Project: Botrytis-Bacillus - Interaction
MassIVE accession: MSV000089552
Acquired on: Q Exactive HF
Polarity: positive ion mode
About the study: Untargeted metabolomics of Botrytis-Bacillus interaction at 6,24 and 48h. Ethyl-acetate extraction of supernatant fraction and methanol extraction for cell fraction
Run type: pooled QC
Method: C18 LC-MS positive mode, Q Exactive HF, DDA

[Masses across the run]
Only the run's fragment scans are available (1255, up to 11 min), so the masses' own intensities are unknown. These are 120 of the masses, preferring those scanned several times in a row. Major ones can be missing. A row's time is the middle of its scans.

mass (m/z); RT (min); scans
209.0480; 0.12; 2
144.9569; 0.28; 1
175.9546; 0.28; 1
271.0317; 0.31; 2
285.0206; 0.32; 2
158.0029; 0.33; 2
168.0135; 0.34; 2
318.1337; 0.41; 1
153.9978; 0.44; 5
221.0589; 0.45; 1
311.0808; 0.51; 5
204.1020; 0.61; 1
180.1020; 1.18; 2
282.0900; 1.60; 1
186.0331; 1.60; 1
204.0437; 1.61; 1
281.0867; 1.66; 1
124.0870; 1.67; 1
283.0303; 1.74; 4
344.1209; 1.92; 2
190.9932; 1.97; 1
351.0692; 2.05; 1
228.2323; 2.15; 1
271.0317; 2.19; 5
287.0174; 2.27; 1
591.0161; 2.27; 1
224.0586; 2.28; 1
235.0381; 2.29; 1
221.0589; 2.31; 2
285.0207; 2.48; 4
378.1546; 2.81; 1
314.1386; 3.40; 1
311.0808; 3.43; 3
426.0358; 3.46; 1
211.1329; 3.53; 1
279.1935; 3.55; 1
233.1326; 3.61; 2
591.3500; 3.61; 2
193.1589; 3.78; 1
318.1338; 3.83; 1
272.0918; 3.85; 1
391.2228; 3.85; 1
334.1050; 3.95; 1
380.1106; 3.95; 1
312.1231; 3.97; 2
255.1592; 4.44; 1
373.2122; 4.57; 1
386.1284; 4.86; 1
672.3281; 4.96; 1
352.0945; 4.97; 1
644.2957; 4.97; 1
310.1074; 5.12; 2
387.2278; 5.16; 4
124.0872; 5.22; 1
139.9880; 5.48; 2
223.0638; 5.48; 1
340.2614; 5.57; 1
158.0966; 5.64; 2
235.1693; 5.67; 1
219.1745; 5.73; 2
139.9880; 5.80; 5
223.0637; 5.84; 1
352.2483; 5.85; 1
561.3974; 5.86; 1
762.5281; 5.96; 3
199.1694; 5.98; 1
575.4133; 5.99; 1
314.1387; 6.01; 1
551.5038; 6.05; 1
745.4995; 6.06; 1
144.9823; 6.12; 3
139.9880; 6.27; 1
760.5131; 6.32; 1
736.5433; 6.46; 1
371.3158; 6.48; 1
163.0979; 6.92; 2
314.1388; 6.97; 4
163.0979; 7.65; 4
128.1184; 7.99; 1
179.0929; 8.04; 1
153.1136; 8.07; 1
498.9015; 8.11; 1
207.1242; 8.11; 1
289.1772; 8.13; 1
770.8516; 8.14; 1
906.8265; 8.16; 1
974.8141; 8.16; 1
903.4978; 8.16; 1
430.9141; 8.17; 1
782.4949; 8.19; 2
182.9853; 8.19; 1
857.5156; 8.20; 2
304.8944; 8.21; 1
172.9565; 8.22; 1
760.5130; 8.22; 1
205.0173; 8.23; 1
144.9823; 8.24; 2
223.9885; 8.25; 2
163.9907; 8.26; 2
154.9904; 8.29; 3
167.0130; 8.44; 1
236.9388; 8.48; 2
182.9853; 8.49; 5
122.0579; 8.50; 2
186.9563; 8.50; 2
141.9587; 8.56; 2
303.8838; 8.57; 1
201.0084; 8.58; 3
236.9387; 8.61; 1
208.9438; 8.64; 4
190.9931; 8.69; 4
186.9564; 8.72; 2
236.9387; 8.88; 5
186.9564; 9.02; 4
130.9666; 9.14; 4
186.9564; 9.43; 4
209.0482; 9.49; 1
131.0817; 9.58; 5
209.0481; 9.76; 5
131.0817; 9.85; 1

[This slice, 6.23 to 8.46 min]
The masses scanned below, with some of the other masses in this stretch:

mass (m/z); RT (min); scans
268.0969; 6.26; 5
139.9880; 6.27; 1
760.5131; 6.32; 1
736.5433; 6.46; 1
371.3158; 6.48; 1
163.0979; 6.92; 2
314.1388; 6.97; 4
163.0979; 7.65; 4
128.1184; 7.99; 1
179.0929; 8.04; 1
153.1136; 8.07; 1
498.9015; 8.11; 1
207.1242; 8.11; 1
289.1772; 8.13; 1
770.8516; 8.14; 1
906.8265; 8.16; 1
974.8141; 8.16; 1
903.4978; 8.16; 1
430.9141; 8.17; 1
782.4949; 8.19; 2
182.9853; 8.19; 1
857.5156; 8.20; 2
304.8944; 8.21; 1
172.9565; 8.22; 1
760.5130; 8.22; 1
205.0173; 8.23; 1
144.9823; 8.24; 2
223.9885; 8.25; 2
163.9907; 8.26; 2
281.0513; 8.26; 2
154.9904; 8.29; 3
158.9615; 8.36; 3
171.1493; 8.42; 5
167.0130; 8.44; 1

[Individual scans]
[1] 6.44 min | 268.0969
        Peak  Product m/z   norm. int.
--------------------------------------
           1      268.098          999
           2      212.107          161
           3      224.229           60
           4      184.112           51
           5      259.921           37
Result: Composition C16H14NO3+; not identified further. (p = 1.00).
Fragment ions: m/z 184.112 C13H14N+ (loss of C3O3); m/z 212.107 C14H14NO+ (loss of C2O2); m/z 268.098 precursor

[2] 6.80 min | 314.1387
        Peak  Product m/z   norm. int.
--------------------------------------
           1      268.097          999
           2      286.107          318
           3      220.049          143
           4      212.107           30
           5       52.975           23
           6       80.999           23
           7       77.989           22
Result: Tentatively Coumarin 314, CCOC(=O)c1cc2cc3c4c(c2oc1=O)CCCN4CCC3 (C18H19NO4, [M+H]+). (p = 0.67). Class: Coumarins and derivatives.
Possible structures for C18H19NO4 [M+H]+ (probability): Coumarin 314, CCOC(=O)c1cc2cc3c4c(c2oc1=O)CCCN4CCC3 (67%); not listed (33%)
Fragment ions: m/z 268.097 C16H14NO3+ (loss of C2H6O); m/z 286.107 C16H16NO4+ (loss of C2H4)

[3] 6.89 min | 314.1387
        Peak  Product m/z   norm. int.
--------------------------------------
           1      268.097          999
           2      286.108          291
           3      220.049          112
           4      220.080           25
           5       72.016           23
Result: Likely Coumarin 314, CCOC(=O)c1cc2cc3c4c(c2oc1=O)CCCN4CCC3 (C18H19NO4, [M+H]+). (p = 0.84).
Possible structures for C18H19NO4 [M+H]+ (probability): Coumarin 314, CCOC(=O)c1cc2cc3c4c(c2oc1=O)CCCN4CCC3 (84%); CCOC(=O)c1c(-c2ccccc2)c(C(C)=O)c(=O)n(C)c1C (3%); not listed (13%)
Fragment ions: m/z 268.097 C16H14NO3+ (loss of C2H6O); m/z 286.108 C16H16NO4+ (loss of C2H4)

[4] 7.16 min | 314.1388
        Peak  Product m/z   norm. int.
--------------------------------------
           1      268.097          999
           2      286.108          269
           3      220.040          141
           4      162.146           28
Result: Likely Coumarin 314, CCOC(=O)c1cc2cc3c4c(c2oc1=O)CCCN4CCC3 (C18H19NO4, [M+H]+). (p = 0.83).
Possible structures for C18H19NO4 [M+H]+ (probability): Coumarin 314, CCOC(=O)c1cc2cc3c4c(c2oc1=O)CCCN4CCC3 (83%); not listed (17%)
Fragment ions: m/z 268.097 C16H14NO3+ (loss of C2H6O); m/z 286.108 C16H16NO4+ (loss of C2H4)

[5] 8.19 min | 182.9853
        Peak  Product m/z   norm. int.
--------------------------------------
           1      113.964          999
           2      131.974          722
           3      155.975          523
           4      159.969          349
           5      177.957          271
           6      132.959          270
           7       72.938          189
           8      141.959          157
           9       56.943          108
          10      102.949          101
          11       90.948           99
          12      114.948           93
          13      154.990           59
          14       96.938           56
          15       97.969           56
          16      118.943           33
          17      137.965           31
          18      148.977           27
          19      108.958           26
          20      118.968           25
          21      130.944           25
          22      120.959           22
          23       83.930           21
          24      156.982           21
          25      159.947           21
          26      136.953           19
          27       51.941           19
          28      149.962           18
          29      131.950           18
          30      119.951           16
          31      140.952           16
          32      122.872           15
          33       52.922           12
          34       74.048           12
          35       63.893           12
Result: Likely inorganic or metal-containing ion. (p = 0.80)

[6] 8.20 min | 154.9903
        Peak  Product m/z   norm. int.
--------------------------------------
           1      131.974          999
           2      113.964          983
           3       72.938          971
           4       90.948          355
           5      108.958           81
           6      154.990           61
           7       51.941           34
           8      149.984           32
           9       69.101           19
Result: Likely inorganic or metal-containing ion. (p = 0.80)

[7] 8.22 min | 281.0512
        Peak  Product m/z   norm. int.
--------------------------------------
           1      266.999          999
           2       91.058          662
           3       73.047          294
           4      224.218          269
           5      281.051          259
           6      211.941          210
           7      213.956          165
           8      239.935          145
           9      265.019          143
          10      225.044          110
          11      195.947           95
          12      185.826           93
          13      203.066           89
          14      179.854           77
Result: Likely siloxane background ion. (p = 0.95)

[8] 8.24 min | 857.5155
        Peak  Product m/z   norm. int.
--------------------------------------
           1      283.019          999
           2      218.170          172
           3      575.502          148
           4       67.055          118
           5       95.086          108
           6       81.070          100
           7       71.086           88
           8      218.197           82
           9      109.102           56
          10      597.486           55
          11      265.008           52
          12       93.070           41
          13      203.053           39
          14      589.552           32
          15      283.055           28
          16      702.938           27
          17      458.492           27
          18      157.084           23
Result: Likely formula C43H79O13P ([M+Na]+, ion C43H79NaO13P+). (p = 0.88). Class: Glycerophospholipids. This scan alone may not settle the call.
Fragment ions: m/z 67.055 C5H7+; m/z 71.086 C5H11+; m/z 81.070 C6H9+; m/z 93.070 C7H9+; m/z 95.086 C7H11+; m/z 109.102 C8H13+; m/z 283.019 C6H13NaO9P+; m/z 575.502 C35H68NaO4+

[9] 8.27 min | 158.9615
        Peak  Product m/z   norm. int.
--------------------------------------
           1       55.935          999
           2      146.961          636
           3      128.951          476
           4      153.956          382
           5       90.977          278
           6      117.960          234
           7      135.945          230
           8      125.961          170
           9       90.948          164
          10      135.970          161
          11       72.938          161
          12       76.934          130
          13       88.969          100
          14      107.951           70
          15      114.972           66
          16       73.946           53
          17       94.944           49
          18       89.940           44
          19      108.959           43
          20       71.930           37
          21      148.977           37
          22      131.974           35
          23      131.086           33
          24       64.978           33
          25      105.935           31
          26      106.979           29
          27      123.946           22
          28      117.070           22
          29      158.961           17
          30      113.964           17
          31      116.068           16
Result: Likely salt cluster ion. (p = 0.80)

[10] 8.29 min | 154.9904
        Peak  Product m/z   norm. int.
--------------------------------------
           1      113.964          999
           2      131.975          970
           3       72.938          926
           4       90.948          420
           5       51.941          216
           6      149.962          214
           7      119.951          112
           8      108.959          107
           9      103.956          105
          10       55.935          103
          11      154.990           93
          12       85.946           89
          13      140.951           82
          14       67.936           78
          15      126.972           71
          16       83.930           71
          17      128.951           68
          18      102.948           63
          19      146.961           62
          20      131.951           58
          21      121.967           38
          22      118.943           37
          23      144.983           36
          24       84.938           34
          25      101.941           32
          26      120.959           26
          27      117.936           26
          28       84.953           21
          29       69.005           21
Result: Likely inorganic or metal-containing ion. (p = 0.80)

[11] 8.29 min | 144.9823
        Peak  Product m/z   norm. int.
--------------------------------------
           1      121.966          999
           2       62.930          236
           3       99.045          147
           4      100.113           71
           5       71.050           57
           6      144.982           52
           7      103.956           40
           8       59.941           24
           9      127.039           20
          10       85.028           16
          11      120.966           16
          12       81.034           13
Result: Likely inorganic or metal-containing ion. (p = 0.80)

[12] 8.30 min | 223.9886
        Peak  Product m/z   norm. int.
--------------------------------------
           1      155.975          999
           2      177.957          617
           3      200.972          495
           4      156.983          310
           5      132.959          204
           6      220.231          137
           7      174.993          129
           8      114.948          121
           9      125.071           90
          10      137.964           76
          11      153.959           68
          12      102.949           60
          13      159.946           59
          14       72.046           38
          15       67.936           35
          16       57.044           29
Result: Likely inorganic or metal-containing ion. (p = 0.80)

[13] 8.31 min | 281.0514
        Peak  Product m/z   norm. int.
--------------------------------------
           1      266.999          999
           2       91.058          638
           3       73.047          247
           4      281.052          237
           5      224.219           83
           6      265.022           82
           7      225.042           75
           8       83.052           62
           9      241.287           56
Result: Likely siloxane background ion. (p = 0.95)

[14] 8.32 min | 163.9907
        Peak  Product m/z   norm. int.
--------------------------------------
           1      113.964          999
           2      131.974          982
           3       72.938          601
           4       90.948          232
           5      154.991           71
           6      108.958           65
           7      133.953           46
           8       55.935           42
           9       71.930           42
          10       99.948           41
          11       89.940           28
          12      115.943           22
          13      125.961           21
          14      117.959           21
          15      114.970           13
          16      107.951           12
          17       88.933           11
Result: Likely inorganic or metal-containing ion. (p = 0.80)

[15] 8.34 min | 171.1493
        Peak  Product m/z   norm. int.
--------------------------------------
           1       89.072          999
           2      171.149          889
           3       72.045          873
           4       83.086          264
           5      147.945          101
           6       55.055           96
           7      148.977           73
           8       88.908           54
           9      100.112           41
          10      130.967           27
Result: Likely formula C9H18N2O ([M+H]+, ion C9H19N2O+). (p = 0.90).
Possible structures for C9H18N2O [M+H]+ (probability): 3-Cyclohexyl-1,1-dimethylurea, CN(C)C(=O)NC1CCCCC1 (28%); not listed (72%)
Fragment ions: m/z 55.055 C4H7+ (loss of C5H12N2O); m/z 72.045 C3H6NO+ (loss of C6H13N); m/z 83.086 C6H11+ (loss of C3H8N2O); m/z 89.072 C3H9N2O+ (loss of C6H10); m/z 100.112 C6H14N+ (loss of C3H5NO); m/z 171.149 precursor

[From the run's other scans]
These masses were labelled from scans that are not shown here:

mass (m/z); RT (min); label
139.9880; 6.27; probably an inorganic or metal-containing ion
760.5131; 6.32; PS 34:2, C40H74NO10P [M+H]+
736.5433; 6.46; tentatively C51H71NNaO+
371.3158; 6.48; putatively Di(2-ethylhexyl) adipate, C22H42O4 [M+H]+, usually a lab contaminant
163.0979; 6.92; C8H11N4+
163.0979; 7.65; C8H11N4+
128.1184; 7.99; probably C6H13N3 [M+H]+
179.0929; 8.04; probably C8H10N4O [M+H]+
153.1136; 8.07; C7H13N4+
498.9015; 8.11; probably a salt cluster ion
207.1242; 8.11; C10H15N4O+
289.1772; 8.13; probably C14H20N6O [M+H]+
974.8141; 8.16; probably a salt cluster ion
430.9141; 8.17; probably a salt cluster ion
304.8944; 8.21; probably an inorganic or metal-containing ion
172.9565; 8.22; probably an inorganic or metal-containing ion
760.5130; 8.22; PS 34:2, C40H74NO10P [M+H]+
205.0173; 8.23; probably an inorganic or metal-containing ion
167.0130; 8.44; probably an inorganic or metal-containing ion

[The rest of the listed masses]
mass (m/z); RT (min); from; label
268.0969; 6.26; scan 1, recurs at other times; C16H14NO3+ (perhaps background, or a peak's tail)
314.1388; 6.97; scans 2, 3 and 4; likely Coumarin 314, C18H19NO4 [M+H]+, usually a lab contaminant
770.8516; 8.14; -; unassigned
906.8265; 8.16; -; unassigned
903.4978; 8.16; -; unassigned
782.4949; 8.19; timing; probably [M+Na]+ of the molecule that gives 760.5130 (PS 34:2)
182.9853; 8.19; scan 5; probably an inorganic or metal-containing ion
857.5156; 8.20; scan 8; probably C43H79O13P [M+Na]+
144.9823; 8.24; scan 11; probably an inorganic or metal-containing ion
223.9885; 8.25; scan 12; probably an inorganic or metal-containing ion
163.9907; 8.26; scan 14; probably an inorganic or metal-containing ion
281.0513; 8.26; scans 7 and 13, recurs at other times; probably a siloxane background ion (perhaps background, or a peak's tail)
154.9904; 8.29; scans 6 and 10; probably an inorganic or metal-containing ion
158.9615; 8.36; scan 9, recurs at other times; probably a salt cluster ion (perhaps background, or a peak's tail)
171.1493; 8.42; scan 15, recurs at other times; probably C9H18N2O [M+H]+ (perhaps background, or a peak's tail)

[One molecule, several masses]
- At 8.22 min, 2 masses probably come from one molecule, PS 34:2 (C40H74NO10P): 760.5130 [M+H]+ and 782.4949 [M+Na]+.